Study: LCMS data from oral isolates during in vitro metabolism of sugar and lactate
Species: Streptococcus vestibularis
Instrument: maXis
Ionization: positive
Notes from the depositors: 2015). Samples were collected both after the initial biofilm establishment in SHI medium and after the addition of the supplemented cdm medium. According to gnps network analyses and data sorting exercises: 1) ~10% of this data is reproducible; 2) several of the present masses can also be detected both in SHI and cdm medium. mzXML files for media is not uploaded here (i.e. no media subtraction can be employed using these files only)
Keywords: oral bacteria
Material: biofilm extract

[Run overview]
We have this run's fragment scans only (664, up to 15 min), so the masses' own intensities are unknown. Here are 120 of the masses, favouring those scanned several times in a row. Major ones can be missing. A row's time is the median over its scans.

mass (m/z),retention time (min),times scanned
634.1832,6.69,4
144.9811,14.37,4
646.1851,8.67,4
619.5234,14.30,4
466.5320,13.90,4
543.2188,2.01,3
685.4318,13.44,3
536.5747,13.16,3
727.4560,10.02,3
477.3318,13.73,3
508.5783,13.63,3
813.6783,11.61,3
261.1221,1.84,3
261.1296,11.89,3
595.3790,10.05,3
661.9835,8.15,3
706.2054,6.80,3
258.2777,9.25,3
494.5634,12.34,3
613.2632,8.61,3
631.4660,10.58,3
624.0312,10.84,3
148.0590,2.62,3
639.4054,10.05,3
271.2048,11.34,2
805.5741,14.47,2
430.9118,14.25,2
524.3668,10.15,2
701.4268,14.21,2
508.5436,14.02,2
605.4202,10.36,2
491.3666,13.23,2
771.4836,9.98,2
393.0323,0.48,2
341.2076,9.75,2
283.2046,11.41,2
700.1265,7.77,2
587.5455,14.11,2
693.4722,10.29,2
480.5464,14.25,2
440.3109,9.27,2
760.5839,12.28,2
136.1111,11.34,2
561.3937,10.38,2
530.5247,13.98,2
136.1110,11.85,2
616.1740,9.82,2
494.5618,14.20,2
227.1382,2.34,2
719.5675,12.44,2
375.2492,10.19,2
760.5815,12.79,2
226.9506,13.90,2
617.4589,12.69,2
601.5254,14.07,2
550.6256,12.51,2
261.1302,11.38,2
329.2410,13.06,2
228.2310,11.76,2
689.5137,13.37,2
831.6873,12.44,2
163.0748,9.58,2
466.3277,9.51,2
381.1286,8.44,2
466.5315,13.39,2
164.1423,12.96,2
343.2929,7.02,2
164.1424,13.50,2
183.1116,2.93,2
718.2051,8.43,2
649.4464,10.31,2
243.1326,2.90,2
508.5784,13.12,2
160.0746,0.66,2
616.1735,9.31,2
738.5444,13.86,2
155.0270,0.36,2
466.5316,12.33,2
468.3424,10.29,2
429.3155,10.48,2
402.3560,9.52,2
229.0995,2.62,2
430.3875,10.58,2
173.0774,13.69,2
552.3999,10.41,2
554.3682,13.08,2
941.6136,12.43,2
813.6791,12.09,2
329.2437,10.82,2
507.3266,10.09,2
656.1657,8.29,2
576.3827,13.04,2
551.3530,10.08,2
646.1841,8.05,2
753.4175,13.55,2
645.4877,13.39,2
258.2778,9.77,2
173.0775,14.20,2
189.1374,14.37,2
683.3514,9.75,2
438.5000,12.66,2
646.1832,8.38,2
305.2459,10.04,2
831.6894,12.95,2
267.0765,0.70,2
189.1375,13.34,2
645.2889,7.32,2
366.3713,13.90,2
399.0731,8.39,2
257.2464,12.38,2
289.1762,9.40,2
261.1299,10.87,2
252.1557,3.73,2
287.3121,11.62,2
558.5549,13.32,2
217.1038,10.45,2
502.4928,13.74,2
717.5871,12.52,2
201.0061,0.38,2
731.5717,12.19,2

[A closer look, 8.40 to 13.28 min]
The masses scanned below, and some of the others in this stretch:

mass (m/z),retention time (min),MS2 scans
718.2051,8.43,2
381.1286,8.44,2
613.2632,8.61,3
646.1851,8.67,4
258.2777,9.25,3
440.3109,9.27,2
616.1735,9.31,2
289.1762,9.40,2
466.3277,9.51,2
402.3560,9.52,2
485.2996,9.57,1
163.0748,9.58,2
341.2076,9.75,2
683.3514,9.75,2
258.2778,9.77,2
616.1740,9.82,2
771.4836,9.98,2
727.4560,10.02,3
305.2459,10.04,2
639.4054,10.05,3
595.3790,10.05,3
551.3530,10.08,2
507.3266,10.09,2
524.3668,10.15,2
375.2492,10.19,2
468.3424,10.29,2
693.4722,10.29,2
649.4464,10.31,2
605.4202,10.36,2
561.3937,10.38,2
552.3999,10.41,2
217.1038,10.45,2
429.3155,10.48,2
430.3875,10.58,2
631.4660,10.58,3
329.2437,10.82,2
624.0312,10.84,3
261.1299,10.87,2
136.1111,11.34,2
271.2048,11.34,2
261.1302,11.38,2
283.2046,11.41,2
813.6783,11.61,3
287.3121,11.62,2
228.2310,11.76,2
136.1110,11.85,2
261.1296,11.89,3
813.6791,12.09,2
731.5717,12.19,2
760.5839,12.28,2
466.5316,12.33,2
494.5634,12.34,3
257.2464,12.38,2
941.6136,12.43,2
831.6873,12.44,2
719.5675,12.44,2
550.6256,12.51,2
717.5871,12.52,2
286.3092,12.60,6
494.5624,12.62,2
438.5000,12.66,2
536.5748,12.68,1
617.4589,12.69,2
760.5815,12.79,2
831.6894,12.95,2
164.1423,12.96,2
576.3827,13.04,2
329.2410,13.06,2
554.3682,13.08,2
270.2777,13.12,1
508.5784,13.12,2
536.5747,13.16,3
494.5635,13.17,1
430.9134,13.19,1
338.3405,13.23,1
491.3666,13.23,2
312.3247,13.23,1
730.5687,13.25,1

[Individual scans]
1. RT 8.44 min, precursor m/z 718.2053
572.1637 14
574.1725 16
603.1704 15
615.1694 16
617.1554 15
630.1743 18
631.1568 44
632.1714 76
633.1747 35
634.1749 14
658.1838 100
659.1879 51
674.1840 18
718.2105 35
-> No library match. Tentative formulas, best first: C33H36NO17+, score 0.09. Mass differences fit C2H4O2 to 658.1838.

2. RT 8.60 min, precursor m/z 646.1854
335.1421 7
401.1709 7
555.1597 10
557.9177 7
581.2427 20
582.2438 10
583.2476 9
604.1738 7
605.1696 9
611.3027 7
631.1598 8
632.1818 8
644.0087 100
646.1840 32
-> Tentative composition C36H33KNO8+. This ion alone may not settle the call. Much of the strong signal is not assigned to this ion.

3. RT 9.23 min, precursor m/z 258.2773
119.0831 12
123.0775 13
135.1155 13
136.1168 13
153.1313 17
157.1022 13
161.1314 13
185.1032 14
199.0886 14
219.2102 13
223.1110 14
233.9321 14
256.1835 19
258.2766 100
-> Tentative composition C16H36NO+. A better scan would help confirm this. Much of the strong signal is not assigned to this ion.

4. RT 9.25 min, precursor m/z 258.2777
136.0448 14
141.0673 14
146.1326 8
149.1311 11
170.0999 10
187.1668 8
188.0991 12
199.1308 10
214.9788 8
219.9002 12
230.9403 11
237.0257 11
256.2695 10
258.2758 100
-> Tentative composition C16H36NO+. A better scan would help confirm this.

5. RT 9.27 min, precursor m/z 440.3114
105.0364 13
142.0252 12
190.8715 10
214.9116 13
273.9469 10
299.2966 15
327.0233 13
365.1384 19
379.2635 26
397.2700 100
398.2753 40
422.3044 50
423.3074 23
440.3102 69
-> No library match. Tentative formulas, best first: C21H47NO6P+, score 0.23; C23H42N3O5+, score 0.22.

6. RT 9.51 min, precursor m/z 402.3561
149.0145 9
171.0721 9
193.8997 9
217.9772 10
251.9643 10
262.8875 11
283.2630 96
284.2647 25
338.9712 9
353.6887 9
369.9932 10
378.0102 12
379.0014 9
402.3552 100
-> Tentatively 2-hexadecanoyloxyethyl-bis(2-hydroxyethyl)-methylazanium, CCCCCCCCCCCCCCCC(=O)OCC[N+](C)(CCO)CCO or a related isomer (C23H48NO4, [M]+). A better scan would help confirm this.
Peaks:
  402.3552 C23H48NO4+ (precursor)
  283.2630 C18H35O2+

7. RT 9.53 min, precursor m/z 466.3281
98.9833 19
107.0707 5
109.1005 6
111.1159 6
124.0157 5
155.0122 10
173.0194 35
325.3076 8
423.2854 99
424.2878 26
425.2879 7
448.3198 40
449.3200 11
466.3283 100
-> Likely the lipid LPE O-18:1 (C23H48NO6P, [M+H]+).
Peaks:
  466.3283 C23H49NO6P+ (precursor)
  448.3198 C23H47NO5P+ (H2O lost)
  423.2854 C21H44O6P+ (C2H5N lost)
  325.3076 C21H41O2+
  173.0194 C3H10O6P+
  124.0157 C2H7NO3P+
  111.1159 C8H15+
  109.1005 C8H13+
  107.0707 C4H11O3+
  98.9833 H4O4P+

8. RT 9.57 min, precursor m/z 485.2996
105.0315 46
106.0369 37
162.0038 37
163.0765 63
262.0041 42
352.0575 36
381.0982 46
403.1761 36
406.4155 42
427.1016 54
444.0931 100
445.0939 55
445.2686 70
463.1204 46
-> Tentative composition C24H47NaO6P+. This ion alone may not settle the call. Much of the strong signal is not assigned to this ion.

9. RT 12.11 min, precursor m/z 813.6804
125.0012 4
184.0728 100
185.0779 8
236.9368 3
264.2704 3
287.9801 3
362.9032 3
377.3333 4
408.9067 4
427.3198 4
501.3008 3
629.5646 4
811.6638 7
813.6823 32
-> Tentative composition C47H94N2O6P+.
Peaks:
  813.6823 C47H94N2O6P+ (precursor)
  184.0728 C5H15NO4P+
  125.0012 C2H6O4P+

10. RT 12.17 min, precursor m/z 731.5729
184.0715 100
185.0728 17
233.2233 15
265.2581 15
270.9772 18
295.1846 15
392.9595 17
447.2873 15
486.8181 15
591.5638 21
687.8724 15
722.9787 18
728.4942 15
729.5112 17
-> A weak lead: PC O-32:3, C40H76NO7P, [M+NH4]+.

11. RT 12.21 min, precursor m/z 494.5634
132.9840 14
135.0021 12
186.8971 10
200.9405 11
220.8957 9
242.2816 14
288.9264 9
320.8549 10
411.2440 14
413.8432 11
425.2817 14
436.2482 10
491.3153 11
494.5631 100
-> Tentative composition C34H72N+. A better scan would help confirm this.

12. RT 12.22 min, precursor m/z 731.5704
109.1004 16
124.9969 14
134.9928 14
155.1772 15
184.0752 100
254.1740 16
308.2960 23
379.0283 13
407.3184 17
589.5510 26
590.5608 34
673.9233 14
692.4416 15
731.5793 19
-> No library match. Formula: undetermined. Low-mass fragments fit 155.1772 C11H23+.

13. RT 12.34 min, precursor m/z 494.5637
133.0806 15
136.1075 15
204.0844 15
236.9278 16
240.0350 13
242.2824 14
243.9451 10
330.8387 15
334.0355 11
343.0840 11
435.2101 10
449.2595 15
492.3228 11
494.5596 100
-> Tentative composition C34H72N+. A better scan would help confirm this.

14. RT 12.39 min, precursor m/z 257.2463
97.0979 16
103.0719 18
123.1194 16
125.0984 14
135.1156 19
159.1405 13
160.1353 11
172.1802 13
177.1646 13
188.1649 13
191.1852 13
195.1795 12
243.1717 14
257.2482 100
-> Tentative composition C16H33O2+. A better scan would help confirm this.

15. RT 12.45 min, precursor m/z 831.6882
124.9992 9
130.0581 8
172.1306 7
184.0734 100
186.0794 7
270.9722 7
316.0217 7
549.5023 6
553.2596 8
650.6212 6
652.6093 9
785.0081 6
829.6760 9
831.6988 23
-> Tentative composition C47H96N2O7P+. A better scan would help confirm this.
Peaks:
  831.6988 C47H96N2O7P+ (precursor)
  650.6212 C45H80NO+

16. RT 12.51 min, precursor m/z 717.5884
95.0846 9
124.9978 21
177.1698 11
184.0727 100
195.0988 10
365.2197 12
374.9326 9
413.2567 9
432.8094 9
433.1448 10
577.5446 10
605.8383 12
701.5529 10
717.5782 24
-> Likely the lipid SM 35:1;O2 (C40H81N2O6P, [M+H]+).
Peaks:
  701.5529 C39H78N2O6P+ (CH4 lost)
  184.0727 C5H15NO4P+
  95.0846 C7H11+

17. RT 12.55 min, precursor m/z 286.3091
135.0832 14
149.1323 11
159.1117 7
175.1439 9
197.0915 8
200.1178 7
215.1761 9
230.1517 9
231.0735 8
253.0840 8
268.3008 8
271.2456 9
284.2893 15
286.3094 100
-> Tentative composition C18H40NO+. A better scan would help confirm this.

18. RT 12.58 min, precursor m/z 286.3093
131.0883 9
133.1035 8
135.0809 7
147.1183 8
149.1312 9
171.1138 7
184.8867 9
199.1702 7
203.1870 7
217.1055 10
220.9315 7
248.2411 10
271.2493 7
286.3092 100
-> Tentative composition C18H40NO+. A better scan would help confirm this.

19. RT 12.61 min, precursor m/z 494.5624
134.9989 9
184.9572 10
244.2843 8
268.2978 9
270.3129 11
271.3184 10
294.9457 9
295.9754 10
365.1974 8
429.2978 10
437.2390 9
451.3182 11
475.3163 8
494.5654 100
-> Tentative composition C34H72N+. A better scan would help confirm this.

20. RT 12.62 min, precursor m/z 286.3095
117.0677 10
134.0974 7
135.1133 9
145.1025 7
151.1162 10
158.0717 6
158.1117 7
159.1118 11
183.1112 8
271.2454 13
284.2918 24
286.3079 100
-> Tentative composition C18H40NO+. A better scan would help confirm this.

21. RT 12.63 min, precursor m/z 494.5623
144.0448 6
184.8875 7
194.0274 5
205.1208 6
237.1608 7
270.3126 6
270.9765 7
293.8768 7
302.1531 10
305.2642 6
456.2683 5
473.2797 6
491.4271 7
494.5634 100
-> Tentative composition C34H72N+. A better scan would help confirm this.

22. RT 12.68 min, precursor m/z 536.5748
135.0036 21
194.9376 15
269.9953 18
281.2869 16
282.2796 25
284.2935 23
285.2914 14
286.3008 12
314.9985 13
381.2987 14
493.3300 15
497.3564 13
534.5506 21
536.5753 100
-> Tentative composition C36H74NO+. This spectrum alone may not be enough to confirm it. Much of the strong signal is not assigned to this ion.

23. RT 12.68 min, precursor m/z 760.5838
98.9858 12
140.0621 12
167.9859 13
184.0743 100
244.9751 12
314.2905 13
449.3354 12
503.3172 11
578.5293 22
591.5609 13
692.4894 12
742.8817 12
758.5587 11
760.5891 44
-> Tentative composition C42H83NO8P+.
Peaks:
  760.5891 C42H83NO8P+ (precursor)
  503.3172 C26H48O7P+
  449.3354 C24H50O5P+

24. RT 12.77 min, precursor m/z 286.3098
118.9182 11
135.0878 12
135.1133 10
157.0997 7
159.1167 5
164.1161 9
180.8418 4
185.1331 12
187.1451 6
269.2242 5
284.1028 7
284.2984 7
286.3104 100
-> Tentative composition C18H40NO+. A better scan would help confirm this.

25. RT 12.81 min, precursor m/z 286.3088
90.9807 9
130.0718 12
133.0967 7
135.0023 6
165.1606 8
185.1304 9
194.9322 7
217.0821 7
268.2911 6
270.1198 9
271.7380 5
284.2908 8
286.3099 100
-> Tentative composition C18H40NO+. A better scan would help confirm this.

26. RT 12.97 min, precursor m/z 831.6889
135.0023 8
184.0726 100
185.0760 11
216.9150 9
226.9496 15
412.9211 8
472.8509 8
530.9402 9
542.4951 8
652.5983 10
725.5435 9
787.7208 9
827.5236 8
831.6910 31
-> Tentative composition C47H96N2O7P+. A better scan would help confirm this.
Peaks:
  184.0726 C5H15NO4P+

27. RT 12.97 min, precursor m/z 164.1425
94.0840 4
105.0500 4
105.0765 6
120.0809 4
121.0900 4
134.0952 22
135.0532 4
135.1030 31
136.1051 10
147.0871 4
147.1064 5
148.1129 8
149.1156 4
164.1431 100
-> C11H18N+; most likely C11H17N as [M+H]+. No structure assigned. A better scan would help confirm this.
Peaks:
  164.1431 C11H18N+ (precursor)
  148.1129 C10H14N+ (CH4 lost)
  134.0952 C9H12N+ (C2H6 lost)
  120.0809 C8H10N+ (C3H8 lost)

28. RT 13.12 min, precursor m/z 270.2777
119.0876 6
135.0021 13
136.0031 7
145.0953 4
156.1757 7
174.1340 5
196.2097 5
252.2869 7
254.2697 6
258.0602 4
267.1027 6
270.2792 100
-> Tentative composition C17H36NO+. A better scan would help confirm this.

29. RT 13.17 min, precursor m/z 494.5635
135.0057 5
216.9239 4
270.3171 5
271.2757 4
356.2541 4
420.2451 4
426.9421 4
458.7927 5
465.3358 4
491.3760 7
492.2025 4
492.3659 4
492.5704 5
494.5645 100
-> Tentative composition C34H72N+. A better scan would help confirm this.

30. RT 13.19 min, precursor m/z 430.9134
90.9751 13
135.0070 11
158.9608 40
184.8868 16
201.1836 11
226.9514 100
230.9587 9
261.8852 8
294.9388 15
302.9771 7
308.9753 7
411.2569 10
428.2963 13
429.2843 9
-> Reads as salt cluster ion.

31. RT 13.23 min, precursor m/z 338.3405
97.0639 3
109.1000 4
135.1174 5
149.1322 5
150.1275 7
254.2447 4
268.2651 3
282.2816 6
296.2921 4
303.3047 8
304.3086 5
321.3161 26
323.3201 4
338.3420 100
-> Likely the lipid FA 22:1 amide (C22H43NO, [M+H]+).
Peaks:
  338.3420 C22H44NO+ (precursor)
  321.3161 C22H41O+ (NH3 lost)
  303.3047 C22H39+ (H2O + NH3 lost)
  296.2921 C19H38NO+ (C3H6 lost)
  282.2816 C18H36NO+ (C4H8 lost)
  268.2651 C17H34NO+ (C5H10 lost)
  254.2447 C16H32NO+ (C6H12 lost)
  150.1275 C10H16N+
  149.1322 C11H17+
  135.1174 C10H15+
  109.1000 C8H13+
  97.0639 C6H9O+

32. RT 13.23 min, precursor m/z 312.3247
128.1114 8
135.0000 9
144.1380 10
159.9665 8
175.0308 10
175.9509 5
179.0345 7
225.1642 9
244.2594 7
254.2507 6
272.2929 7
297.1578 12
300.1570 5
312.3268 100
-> Tentative composition C20H42NO+. A better scan would help confirm this.

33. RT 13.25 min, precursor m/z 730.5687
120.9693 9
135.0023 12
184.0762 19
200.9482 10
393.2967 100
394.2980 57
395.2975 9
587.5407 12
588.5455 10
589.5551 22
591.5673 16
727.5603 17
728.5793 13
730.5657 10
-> Tentative composition C41H81NO7P+. A better scan would help confirm this.
Peaks:
  730.5657 C41H81NO7P+ (precursor)
  589.5551 C39H73O3+
  588.5455 C35H75NO3P+
  587.5407 C39H71O3+
  393.2967 C24H41O4+
  184.0762 C12H10NO+
  120.9693 C2H2O4P+

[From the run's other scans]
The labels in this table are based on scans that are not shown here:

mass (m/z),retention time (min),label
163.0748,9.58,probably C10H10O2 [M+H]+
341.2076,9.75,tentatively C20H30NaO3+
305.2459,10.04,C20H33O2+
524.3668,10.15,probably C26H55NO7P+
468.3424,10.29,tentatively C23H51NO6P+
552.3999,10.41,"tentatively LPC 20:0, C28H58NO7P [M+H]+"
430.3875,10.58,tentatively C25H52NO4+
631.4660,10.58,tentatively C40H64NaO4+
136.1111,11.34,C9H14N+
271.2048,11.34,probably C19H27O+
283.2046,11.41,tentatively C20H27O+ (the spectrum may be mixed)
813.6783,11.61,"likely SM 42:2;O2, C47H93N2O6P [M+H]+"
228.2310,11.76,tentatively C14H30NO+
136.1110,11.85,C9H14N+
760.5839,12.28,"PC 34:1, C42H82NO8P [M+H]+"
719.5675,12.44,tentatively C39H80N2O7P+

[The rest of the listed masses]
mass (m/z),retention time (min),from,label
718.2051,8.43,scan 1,unknown
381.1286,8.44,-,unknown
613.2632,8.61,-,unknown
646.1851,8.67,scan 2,tentatively C36H33KNO8+ (the spectrum may be mixed)
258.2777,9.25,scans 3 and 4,tentatively C16H36NO+ (the spectrum may be mixed)
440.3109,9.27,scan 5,unknown
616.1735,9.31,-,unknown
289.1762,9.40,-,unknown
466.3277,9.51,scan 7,"likely LPE O-18:1, C23H48NO6P [M+H]+"
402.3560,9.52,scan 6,"tentatively 2-hexadecanoyloxyethyl-bis(2-hydroxyethyl)-methylazanium or an isomer, C23H48NO4 [M]+, usually a lab contaminant"
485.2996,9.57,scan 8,tentatively C24H47NaO6P+ (the spectrum may be mixed)
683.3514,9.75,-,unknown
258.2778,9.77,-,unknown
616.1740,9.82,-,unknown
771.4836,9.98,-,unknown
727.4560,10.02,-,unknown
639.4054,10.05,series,"likely an ethoxylated polymer, in a series with steps of C2H4O"
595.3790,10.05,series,"likely an ethoxylated polymer, in a series with steps of C2H4O"
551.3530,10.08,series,"likely an ethoxylated polymer, in a series with steps of C2H4O"
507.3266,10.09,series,"likely an ethoxylated polymer, in a series with steps of C2H4O"
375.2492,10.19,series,"likely an ethoxylated polymer, in a series with steps of C2H4O"
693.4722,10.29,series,"likely an ethoxylated polymer, in a series with steps of C2H4O"
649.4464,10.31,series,"likely an ethoxylated polymer, in a series with steps of C2H4O"
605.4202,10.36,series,"likely an ethoxylated polymer, in a series with steps of C2H4O"
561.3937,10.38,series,"likely an ethoxylated polymer, in a series with steps of C2H4O"
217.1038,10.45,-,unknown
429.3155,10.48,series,"likely an ethoxylated polymer, in a series with steps of C2H4O"
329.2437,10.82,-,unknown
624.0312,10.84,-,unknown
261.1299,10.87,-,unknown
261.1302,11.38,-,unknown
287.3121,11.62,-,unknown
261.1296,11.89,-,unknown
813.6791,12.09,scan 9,tentatively C47H94N2O6P+
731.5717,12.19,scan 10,"tentatively PC O-32:3, C40H76NO7P [M+NH4]+"
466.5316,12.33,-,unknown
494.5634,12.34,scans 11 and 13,tentatively C34H72N+
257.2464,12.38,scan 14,tentatively C16H33O2+
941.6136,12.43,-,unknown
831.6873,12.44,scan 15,tentatively C47H96N2O7P+
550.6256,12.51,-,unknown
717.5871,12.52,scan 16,"likely SM 35:1;O2, C40H81N2O6P [M+H]+"
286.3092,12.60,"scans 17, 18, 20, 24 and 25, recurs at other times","tentatively C18H40NO+ (perhaps background, or a peak's tail)"
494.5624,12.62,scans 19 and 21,tentatively C34H72N+
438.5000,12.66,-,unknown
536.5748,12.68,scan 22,tentatively C36H74NO+ (the spectrum may be mixed)
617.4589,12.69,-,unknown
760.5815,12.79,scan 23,tentatively C42H83NO8P+
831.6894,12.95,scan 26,tentatively C47H96N2O7P+
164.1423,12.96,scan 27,probably C11H17N [M+H]+
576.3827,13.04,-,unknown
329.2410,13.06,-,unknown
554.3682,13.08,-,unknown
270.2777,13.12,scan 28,tentatively C17H36NO+
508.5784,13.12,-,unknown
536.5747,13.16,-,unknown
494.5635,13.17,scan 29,tentatively C34H72N+
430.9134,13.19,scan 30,probably a salt cluster ion
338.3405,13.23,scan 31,"likely FA 22:1 amide, C22H43NO [M+H]+, usually a lab contaminant"
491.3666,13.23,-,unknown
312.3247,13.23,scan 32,tentatively C20H42NO+
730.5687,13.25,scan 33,tentatively C41H81NO7P+